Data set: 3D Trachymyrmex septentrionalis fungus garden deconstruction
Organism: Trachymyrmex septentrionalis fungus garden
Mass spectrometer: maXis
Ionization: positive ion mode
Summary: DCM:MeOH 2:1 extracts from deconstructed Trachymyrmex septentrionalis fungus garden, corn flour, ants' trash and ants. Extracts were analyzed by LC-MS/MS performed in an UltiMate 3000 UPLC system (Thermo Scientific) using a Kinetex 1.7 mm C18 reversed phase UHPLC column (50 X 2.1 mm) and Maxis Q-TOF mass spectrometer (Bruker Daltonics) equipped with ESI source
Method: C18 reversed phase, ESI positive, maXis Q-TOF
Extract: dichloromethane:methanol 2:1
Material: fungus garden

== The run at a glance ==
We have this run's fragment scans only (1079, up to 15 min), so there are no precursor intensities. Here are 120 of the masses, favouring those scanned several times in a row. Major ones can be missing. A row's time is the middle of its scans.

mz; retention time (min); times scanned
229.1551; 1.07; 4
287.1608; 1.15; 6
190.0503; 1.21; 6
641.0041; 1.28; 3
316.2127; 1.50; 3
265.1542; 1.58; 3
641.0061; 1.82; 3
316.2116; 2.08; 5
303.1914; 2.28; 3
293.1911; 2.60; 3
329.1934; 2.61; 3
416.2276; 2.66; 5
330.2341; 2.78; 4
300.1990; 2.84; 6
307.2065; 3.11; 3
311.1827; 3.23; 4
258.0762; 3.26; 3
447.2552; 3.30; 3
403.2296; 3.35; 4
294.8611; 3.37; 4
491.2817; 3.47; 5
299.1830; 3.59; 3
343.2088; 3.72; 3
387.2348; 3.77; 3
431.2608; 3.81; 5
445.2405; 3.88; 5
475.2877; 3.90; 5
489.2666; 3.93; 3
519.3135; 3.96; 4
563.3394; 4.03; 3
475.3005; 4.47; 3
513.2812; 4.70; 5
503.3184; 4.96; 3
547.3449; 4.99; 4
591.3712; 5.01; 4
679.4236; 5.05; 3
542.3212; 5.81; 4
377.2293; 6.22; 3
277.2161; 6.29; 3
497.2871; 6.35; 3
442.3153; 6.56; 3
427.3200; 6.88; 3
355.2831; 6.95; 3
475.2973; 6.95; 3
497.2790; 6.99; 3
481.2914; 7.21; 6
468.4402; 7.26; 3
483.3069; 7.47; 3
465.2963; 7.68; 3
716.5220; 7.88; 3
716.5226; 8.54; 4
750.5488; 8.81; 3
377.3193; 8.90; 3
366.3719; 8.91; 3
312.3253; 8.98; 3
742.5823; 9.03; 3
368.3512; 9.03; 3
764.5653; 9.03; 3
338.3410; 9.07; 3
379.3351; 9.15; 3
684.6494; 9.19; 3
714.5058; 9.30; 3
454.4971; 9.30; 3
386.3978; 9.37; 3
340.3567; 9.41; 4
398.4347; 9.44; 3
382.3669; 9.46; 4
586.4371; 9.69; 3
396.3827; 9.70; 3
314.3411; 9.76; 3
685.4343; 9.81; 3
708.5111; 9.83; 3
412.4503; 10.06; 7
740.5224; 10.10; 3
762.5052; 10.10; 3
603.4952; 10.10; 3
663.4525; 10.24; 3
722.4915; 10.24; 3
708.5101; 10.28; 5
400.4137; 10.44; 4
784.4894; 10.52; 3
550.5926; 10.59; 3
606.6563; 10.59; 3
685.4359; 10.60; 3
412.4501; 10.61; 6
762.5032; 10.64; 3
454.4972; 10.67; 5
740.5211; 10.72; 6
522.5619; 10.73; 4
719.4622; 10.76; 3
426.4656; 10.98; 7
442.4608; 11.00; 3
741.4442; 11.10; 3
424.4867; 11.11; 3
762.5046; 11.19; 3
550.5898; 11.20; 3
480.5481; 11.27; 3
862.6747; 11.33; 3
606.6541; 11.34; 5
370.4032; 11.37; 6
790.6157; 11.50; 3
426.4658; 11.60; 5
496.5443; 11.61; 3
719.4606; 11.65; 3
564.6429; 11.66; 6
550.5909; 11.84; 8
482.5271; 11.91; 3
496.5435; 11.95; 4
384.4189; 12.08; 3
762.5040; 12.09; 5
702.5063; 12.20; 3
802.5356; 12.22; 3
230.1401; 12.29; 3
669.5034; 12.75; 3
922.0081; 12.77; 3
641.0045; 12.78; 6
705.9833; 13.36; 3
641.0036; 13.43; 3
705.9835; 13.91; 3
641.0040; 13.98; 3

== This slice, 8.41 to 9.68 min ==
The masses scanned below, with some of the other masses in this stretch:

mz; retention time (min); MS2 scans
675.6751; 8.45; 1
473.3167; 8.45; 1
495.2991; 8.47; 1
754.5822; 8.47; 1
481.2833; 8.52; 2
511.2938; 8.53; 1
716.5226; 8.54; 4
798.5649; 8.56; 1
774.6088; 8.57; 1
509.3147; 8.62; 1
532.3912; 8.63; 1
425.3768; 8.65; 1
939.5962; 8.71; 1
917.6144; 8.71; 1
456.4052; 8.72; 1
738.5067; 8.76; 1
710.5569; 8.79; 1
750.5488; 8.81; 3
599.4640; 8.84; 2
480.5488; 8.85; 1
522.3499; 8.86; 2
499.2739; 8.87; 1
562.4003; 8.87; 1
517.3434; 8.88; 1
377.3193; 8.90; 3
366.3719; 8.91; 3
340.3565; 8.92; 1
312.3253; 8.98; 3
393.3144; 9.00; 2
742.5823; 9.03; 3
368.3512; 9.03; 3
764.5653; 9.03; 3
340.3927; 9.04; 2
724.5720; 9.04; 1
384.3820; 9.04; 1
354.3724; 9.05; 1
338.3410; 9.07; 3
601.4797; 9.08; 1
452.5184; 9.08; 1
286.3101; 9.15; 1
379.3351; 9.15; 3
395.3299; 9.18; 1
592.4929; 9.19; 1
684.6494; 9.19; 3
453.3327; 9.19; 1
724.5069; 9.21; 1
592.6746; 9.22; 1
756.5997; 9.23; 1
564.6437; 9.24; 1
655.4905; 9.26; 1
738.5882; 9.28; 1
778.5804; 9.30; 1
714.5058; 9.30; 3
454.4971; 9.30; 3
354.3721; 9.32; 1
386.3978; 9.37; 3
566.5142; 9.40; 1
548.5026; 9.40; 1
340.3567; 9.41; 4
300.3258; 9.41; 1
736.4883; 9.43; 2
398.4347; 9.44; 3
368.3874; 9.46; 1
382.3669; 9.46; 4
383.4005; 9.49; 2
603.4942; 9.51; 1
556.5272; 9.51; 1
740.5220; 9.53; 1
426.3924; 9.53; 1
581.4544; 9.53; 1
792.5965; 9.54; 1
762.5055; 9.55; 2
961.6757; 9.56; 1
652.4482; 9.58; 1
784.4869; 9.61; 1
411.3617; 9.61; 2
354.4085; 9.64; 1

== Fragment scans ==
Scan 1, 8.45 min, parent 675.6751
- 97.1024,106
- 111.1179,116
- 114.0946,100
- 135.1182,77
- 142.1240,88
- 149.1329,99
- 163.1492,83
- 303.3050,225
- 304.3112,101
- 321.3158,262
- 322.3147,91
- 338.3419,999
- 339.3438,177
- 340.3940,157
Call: The ion is C44H87N2O2+. Confidence 0.99. Class: Fatty Acyls.
Peak formulas, by exact mass: 97.1024: C7H13+ | 111.1179: C8H15+ | 135.1182: C10H15+ | 142.1240: C8H16NO+ | 149.1329: C11H17+ | 163.1492: C12H19+ | 303.3050: C22H39+ | 321.3158: C22H41O+ | 338.3419: C22H44NO+ | 340.3940: C23H50N+

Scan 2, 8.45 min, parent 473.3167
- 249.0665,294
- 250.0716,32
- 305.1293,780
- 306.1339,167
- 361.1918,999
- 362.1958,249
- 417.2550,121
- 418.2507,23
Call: C29H46O3P+; most likely C29H45O3P as [M+H]+. No structure assigned. Confidence 0.94. Class: Benzene and substituted derivatives.
Peak formulas, by exact mass: 305.1293: C17H22O3P+ | 361.1918: C21H30O3P+ | 417.2550: C25H38O3P+
Candidates for C29H45O3P [M+H]+, with the chance of each: CC(C)(C)c1ccc(OP(C)(=O)Oc2ccc(C(C)(C)C)cc2C(C)(C)C)c(C(C)(C)C)c1 25% | bis(2,4-ditert-butylphenyl) methyl phosphite, COP(Oc1ccc(C(C)(C)C)cc1C(C)(C)C)Oc1ccc(C(C)(C)C)cc1C(C)(C)C 14% | Cc1cc(C(C)(C)C)c(OP(O)Oc2ccc(C(C)(C)C)cc2C(C)(C)C)c(C(C)(C)C)c1 11% | not listed 50%

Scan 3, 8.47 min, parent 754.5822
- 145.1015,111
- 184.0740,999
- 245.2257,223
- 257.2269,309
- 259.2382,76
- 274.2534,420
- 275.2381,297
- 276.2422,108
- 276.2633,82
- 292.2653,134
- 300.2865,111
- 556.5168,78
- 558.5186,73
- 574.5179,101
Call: Low-mass fragments fit 145.1015 C11H13+. No confident formula. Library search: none.

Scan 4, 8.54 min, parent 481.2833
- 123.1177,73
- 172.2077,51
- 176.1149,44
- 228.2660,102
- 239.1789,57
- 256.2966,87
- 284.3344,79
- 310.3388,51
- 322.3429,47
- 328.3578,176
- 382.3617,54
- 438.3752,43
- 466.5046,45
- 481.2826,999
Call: Low-mass fragments fit 172.2077 C11H26N+, 123.1177 C9H15+. No confident formula. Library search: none.

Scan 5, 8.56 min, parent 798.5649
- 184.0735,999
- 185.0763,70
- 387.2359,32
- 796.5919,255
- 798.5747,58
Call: [M+H]+ of PC 36:4;O, C44H80NO9P. Confidence 0.94.
Peak formulas, by exact mass: 184.0735: C5H15NO4P+ | 798.5747: C44H81NO9P+ (precursor)

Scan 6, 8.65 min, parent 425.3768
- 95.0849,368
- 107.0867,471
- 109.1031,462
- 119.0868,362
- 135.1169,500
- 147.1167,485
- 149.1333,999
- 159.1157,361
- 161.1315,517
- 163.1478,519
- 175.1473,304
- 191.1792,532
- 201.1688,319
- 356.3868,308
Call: The ion is C30H49O+. Confidence 1.00. Class: Prenol lipids.
Peak formulas, by exact mass: 95.0849: C7H11+ | 107.0867: C8H11+ | 119.0868: C9H11+ | 135.1169: C10H15+ | 147.1167: C11H15+ | 149.1333: C11H17+ | 163.1478: C12H19+ | 191.1792: C14H23+

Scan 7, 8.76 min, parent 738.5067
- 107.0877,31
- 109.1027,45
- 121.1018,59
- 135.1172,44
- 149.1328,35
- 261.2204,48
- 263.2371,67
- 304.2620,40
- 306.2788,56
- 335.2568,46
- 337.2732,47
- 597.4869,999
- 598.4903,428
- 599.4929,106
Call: Level 3: PE 36:5 | C41H72NO8P | [M+H]+.
Peak formulas, by exact mass: 121.1018: C9H13+ | 135.1172: C10H15+ | 263.2371: C18H31O+ | 306.2788: C20H36NO+ | 337.2732: C21H37O3+

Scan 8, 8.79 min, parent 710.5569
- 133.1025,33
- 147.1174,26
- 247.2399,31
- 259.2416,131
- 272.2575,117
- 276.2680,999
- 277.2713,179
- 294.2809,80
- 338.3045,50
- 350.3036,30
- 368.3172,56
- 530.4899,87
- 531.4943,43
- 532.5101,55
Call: The ion is C41H76NO8+. Confidence 0.99. Class: Sphingolipids.
Peak formulas, by exact mass: 259.2416: C19H31+ | 276.2680: C19H34N+ | 294.2809: C19H36NO+ | 338.3045: C21H40NO2+ | 368.3172: C22H42NO3+ | 532.5101: C35H66NO2+

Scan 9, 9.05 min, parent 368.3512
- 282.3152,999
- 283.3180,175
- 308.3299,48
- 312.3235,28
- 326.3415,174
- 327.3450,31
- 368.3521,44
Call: The ion is C23H46NO2+. Confidence 0.99.
Peak formulas, by exact mass: 282.3152: C19H40N+ | 326.3415: C21H44NO+ | 368.3521: C23H46NO2+ (precursor)

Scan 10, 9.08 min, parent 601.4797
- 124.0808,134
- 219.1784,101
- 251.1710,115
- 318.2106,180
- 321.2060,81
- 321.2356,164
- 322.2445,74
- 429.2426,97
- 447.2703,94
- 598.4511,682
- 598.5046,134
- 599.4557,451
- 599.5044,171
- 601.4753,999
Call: No confident formula. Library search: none.

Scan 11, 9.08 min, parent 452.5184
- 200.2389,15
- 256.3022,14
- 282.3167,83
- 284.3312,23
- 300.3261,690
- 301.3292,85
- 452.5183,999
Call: Ion formula probably C31H66N+.

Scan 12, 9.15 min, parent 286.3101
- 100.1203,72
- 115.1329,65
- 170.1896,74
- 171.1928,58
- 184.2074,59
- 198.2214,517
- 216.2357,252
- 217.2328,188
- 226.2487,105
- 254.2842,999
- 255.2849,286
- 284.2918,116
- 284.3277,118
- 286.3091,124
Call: C18H40NO+; most likely C18H39NO as [M+H]+. No structure assigned. A better scan would help confirm this. Confidence 0.91.
Peak formulas, by exact mass: 184.2074: C12H26N+ | 198.2214: C13H28N+ | 254.2842: C17H36N+ | 286.3091: C18H40NO+ (precursor)

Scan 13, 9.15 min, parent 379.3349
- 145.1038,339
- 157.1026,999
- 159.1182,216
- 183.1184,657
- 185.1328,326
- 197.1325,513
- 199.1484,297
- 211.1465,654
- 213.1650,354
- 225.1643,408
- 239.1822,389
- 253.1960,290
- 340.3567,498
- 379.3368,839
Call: C28H43+; most likely C28H46O2 as [M+H-2H2O]+. No structure assigned. Confidence 0.79. Class: Steroids and steroid derivatives.
Peak formulas, by exact mass: 157.1026: C12H13+ | 159.1182: C12H15+ | 183.1184: C14H15+ | 185.1328: C14H17+ | 197.1325: C15H17+ | 199.1484: C15H19+ | 213.1650: C16H21+ | 225.1643: C17H21+ | 253.1960: C19H25+ | 379.3368: C28H43+ (precursor)

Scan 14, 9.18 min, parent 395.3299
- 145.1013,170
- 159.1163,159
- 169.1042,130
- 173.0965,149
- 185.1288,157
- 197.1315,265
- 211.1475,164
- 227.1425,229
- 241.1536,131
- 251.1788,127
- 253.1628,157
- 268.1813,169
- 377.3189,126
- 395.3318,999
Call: Ion formula probably C28H43O+.

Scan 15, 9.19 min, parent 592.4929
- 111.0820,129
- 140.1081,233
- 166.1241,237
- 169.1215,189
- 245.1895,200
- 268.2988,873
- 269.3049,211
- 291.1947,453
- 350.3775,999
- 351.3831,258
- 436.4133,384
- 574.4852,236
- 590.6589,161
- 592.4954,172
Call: C36H66NO5+; most likely C36H65NO5 as [M+H]+. No structure assigned. Confidence 0.93.
Peak formulas, by exact mass: 140.1081: C8H14NO+ | 166.1241: C10H16NO+ | 245.1895: C17H25O+ | 291.1947: C18H27O3+ | 350.3775: C24H48N+ | 574.4852: C36H64NO4+ | 592.4954: C36H66NO5+ (precursor)

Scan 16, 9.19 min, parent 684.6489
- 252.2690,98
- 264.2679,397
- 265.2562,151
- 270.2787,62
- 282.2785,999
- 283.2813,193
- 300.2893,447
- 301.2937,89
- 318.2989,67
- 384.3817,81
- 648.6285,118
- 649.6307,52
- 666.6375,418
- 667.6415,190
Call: A weak lead: Cer 42:0;O4, C42H85NO5, [M+H]+. Confidence 0.53.
Peak formulas, by exact mass: 252.2690: C17H34N+ | 264.2679: C18H34N+ | 270.2787: C17H36NO+ | 282.2785: C18H36NO+ | 300.2893: C18H38NO2+ | 648.6285: C42H82NO3+ | 666.6375: C42H84NO4+

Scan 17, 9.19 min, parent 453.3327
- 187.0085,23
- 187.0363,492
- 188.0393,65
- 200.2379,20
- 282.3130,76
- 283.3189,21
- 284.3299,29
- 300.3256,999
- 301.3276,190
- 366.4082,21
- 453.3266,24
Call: Ion formula probably C28H46NaO3+. A better scan would help confirm this.

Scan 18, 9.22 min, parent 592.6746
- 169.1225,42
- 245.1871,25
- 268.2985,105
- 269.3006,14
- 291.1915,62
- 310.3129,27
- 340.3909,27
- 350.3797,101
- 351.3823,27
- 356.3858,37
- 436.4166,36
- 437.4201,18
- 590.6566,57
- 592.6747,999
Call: The ion is C41H86N+. A better scan would help confirm this.

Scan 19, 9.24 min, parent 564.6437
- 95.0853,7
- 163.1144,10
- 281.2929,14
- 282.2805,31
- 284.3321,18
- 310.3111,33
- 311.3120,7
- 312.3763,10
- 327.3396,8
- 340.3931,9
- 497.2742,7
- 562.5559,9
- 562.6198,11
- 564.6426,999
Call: Ion formula probably C39H82N+.

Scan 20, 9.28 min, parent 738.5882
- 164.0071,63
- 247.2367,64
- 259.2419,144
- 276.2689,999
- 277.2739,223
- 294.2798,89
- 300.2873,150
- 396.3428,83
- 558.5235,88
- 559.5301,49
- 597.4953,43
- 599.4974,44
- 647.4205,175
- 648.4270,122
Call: The ion is C43H80NO8+. Confidence 0.98. Class: Sphingolipids.
Peak formulas, by exact mass: 259.2419: C19H31+ | 276.2689: C19H34N+ | 294.2798: C19H36NO+ | 559.5301: C34H71O5+

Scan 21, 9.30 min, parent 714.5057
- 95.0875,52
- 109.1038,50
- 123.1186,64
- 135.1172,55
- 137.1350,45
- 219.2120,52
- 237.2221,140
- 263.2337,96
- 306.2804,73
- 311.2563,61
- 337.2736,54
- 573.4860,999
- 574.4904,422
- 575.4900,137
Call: PE 34:3, C39H72NO8P, [M+H]+; phosphatidylethanolamine by its class-specific fragments.
Peak formulas, by exact mass: 135.1172: C10H15+ | 219.2120: C16H27+ | 237.2221: C16H29O+ | 306.2804: C20H36NO+ | 337.2736: C21H37O3+ | 573.4860: C37H65O4+

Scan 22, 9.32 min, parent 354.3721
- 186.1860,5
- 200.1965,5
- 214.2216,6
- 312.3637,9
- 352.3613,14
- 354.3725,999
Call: Ion formula probably C23H48NO+.

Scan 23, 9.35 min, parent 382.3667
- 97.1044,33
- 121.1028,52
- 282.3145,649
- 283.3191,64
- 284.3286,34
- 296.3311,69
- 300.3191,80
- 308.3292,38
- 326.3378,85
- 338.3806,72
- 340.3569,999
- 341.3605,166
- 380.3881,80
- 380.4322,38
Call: The ion is C24H48NO2+. A better scan would help confirm this. Confidence 0.97.
Peak formulas, by exact mass: 296.3311: C20H42N+ | 338.3806: C23H48N+ | 340.3569: C22H46NO+

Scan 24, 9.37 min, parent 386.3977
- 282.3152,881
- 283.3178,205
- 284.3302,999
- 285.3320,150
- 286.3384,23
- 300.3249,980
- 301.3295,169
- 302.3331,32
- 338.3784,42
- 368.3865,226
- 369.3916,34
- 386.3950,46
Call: Ion formula probably C24H52NO2+. This ion alone may not settle the call.

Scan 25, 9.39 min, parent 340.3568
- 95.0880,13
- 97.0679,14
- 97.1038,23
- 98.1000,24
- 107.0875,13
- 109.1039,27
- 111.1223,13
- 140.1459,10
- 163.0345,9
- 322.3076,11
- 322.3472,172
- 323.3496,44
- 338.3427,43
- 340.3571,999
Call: C22H46NO+; most likely C22H45NO as [M+H]+. No structure assigned. Confidence 0.87.
Peak formulas, by exact mass: 322.3472: C22H44N+ | 340.3571: C22H46NO+ (precursor)
Candidates for C22H45NO [M+H]+, with the chance of each: 2-[[(Z)-icos-11-enyl]amino]ethanol, CCCCCCCCC=CCCCCCCCCCCNCCO 28% | 3-(nonadec-1-enylamino)propan-1-ol, CCCCCCCCCCCCCCCCCC=CNCCCO 6% | CCCCCCCCCCCCCCCCC1CCC(O)C(C)N1 (in silico) 3% | not listed 63%

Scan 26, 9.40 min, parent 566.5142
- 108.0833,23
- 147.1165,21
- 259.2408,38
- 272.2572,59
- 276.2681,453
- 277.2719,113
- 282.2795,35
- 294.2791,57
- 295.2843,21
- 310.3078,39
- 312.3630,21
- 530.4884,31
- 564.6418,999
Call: Ion formula probably C35H68NO4+. This ion alone may not settle the call. Much of the strong signal is not assigned to this ion.

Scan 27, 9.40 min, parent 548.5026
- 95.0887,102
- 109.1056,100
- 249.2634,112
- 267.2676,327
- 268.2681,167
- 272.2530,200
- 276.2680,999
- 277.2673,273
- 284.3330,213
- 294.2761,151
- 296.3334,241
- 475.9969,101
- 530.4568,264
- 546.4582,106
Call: Ion formula probably C35H66NO3+. Confidence 0.59.
Peak formulas, by exact mass: 267.2676: C18H35O+ | 276.2680: C19H34N+ | 284.3330: C19H42N+ | 296.3334: C20H42N+

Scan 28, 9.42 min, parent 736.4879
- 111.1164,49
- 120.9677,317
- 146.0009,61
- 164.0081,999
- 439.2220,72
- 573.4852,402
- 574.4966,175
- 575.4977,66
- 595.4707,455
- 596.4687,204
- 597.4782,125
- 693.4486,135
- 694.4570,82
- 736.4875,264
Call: C39H72NNaO8P+; most likely C39H72NO8P as [M+Na]+. No structure assigned. Confidence 0.94. Class: Glycerophospholipids.
Peak formulas, by exact mass: 111.1164: C8H15+ | 146.0009: C4H5NO3P+ | 164.0081: C2H8NNaO4P+ | 439.2220: C21H37NaO6P+ | 595.4707: C37H64NaO4+ | 693.4486: C37H67NaO8P+ | 736.4875: C39H72NNaO8P+ (precursor)

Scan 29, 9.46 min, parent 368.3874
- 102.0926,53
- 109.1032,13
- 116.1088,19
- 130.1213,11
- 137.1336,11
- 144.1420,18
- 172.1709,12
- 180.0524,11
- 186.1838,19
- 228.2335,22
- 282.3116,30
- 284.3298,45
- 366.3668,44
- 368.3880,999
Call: [M+H]+ of C24H49NO; a weak lead is amylamine-C19:0, CCCCCCCCCCCCCCCCCCC(=O)NCCCCC or something close to it.

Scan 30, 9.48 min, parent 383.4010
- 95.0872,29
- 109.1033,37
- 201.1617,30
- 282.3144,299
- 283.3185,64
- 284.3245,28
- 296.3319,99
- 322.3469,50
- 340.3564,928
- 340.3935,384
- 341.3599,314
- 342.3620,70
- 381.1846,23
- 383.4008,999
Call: C24H51N2O+; most likely C24H50N2O as [M+H]+. No structure assigned. A better scan would help confirm this. Confidence 0.80.
Peak formulas, by exact mass: 296.3319: C20H42N+ | 322.3469: C22H44N+ | 340.3564: C22H46NO+ | 340.3935: C23H50N+ | 383.4008: C24H51N2O+ (precursor)
Candidates for C24H50N2O [M+H]+, with the chance of each: CCCCCCCCCCCCCCCCCCNCCCCNC(C)=O 37% | not listed 63%

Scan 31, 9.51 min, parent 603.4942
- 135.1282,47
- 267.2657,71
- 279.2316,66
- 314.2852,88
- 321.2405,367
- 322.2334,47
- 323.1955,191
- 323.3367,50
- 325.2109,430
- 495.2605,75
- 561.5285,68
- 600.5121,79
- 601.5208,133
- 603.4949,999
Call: No confident formula. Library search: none.

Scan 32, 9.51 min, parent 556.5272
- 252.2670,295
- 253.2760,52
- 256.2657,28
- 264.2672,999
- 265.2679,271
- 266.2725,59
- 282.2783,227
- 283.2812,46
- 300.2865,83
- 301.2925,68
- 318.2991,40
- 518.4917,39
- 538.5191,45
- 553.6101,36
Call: The ion is C34H70NO4+. A better scan would help confirm this.

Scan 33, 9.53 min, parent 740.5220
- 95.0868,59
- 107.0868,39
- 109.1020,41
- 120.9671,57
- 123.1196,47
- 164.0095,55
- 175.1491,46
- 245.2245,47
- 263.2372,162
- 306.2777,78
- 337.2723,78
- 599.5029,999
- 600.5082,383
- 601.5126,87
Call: PE 36:4, C41H74NO8P, [M+H]+; phosphatidylethanolamine by its class-specific fragments.
Peak formulas, by exact mass: 95.0868: C7H11+ | 109.1020: C8H13+ | 175.1491: C13H19+ | 263.2372: C18H31O+ | 599.5029: C39H67O4+

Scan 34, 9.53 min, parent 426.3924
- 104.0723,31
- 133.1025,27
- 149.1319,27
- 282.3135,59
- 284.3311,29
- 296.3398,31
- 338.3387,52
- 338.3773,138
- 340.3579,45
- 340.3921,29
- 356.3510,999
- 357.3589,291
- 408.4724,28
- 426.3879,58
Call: Ion formula probably C26H52NO3+. A better scan would help confirm this.

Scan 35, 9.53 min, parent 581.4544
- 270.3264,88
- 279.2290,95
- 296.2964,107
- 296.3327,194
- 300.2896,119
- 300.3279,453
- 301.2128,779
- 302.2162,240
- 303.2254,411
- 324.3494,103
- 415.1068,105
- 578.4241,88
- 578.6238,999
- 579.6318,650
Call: The ion is C36H62NaO4+. A better scan would help confirm this. Much of the strong signal is not assigned to this ion.

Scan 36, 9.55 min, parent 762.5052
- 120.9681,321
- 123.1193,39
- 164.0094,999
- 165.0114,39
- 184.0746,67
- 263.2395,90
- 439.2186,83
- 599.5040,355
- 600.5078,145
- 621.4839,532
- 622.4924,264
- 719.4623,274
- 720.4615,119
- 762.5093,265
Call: Comes out with scan 33, and the two masses fit one molecule, C41H74NO8P, as [M+H]+ there and [M+Na]+ here. The ion is then C41H74NNaO8P+.
Peak formulas, by exact mass: 120.9681: C2H2O4P+ | 164.0094: C2H8NNaO4P+ | 263.2395: C18H31O+ | 621.4839: C39H66NaO4+ | 622.4924: C35H70NNaO4P+ | 719.4623: C39H69NaO8P+ | 720.4615: C38H68NNaO8P+ | 762.5093: C41H74NNaO8P+ (precursor)

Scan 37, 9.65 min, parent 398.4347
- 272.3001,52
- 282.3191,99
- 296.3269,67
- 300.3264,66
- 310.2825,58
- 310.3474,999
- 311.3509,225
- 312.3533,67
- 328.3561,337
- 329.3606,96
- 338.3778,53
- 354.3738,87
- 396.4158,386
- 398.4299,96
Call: Ion formula probably C26H56NO+. A better scan would help confirm this. Confidence 0.81.
Peak formulas, by exact mass: 300.3264: C19H42NO+ | 310.3474: C21H44N+ | 338.3778: C23H48N+ | 354.3738: C23H48NO+

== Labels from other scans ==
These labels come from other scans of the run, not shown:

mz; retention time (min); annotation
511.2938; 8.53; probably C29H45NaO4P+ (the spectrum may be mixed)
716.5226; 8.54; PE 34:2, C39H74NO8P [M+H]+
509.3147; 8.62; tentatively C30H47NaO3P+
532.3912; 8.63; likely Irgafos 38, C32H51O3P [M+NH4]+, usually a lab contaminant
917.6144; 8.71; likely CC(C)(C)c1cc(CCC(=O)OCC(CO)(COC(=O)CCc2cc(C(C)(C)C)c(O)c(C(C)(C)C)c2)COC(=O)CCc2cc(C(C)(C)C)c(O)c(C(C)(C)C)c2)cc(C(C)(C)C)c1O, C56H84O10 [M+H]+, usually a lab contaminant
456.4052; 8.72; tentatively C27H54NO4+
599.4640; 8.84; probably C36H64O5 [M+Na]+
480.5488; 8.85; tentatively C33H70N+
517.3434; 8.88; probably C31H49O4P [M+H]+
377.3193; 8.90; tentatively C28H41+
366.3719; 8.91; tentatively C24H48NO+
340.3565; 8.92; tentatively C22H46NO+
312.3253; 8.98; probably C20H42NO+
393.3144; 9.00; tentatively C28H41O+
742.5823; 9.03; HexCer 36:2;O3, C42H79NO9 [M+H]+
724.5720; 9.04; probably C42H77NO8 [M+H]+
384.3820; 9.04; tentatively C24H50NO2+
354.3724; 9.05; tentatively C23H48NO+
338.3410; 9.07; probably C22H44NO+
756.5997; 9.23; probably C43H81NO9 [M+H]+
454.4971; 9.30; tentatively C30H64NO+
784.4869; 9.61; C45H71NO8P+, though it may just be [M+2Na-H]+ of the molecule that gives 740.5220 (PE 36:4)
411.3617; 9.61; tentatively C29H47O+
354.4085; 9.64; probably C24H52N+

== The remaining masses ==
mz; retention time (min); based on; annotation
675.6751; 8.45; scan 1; C44H87N2O2+
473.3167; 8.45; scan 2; probably C29H45O3P [M+H]+
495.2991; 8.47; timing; probably [M+Na]+ of the molecule that gives 473.3167 (C29H45O3P)
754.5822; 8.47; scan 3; not assigned
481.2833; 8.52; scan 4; not assigned
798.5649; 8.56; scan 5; PC 36:4;O, C44H80NO9P [M+H]+
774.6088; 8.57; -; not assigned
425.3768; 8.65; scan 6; C30H49O+
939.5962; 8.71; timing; probably [M+Na]+ of the molecule that gives 917.6144 (C56H84O10), usually a lab contaminant
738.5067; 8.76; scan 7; PE 36:5, C41H72NO8P [M+H]+
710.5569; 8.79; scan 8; C41H76NO8+
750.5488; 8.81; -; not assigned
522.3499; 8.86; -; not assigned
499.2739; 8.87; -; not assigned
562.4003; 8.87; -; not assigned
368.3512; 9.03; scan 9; C23H46NO2+
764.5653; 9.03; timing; probably [M+Na]+ of the molecule that gives 742.5823 (HexCer 36:2;O3)
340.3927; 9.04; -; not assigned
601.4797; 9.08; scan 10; not assigned
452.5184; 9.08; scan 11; tentatively C31H66N+
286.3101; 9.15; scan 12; probably C18H39NO [M+H]+
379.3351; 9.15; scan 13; probably C28H46O2 [M+H-2H2O]+
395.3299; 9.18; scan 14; tentatively C28H43O+
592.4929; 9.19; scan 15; probably C36H65NO5 [M+H]+
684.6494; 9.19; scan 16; tentatively Cer 42:0;O4, C42H85NO5 [M+H]+
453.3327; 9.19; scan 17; tentatively C28H46NaO3+
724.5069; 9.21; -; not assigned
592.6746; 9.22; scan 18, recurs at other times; probably C41H86N+ (perhaps background, or a peak's tail)
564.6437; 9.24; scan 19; tentatively C39H82N+
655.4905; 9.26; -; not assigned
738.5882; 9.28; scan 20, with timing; probably [M+H-H2O]+ of the molecule that gives 756.5997 (C43H81NO9)
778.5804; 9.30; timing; probably [M+Na]+ of the molecule that gives 756.5997 (C43H81NO9)
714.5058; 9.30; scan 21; PE 34:3, C39H72NO8P [M+H]+
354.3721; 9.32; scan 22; tentatively C23H48NO+
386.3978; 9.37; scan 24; tentatively C24H52NO2+
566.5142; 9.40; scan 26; tentatively C35H68NO4+ (the spectrum may be mixed)
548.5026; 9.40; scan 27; tentatively C35H66NO3+
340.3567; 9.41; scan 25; probably C22H45NO [M+H]+
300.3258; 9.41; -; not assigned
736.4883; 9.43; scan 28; probably C39H72NO8P [M+Na]+
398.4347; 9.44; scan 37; tentatively C26H56NO+
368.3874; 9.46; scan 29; tentatively amylamine-C19:0 or an isomer, C24H49NO [M+H]+
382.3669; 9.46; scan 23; probably C24H48NO2+
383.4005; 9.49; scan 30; probably C24H50N2O [M+H]+
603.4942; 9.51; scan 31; not assigned
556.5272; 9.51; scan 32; probably C34H70NO4+
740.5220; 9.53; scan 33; PE 36:4, C41H74NO8P [M+H]+
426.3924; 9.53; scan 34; tentatively C26H52NO3+
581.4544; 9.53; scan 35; probably C36H62NaO4+ (the spectrum may be mixed)
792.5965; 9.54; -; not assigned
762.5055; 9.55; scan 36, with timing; probably [M+Na]+ of the molecule that gives 740.5220 (PE 36:4)
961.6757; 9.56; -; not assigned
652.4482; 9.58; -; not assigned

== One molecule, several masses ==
- At 8.45 min, 2 masses probably come from one molecule, C29H45O3P: 473.3167 [M+H]+ and 495.2991 [M+Na]+.
- At 8.71 min, 2 masses probably come from one molecule, likely CC(C)(C)c1cc(CCC(=O)OCC(CO)(COC(=O)CCc2cc(C(C)(C)C)c(O)c(C(C)(C)C)c2)COC(=O)CCc2cc(C(C)(C)C)c(O)c(C(C)(C)C)c2)cc(C(C)(C)C)c1O (C56H84O10), usually a lab contaminant: 917.6144 [M+H]+ and 939.5962 [M+Na]+.
- At 9.03 min, 2 masses probably come from one molecule, HexCer 36:2;O3 (C42H79NO9): 742.5823 [M+H]+ and 764.5653 [M+Na]+.
- At 9.23 min, 3 masses probably come from one molecule, C43H81NO9: 756.5997 [M+H]+, 778.5804 [M+Na]+ and 738.5882 [M+H-H2O]+.
- At 9.53 min, 2 masses probably come from one molecule, PE 36:4 (C41H74NO8P): 740.5220 [M+H]+ and 762.5055 [M+Na]+.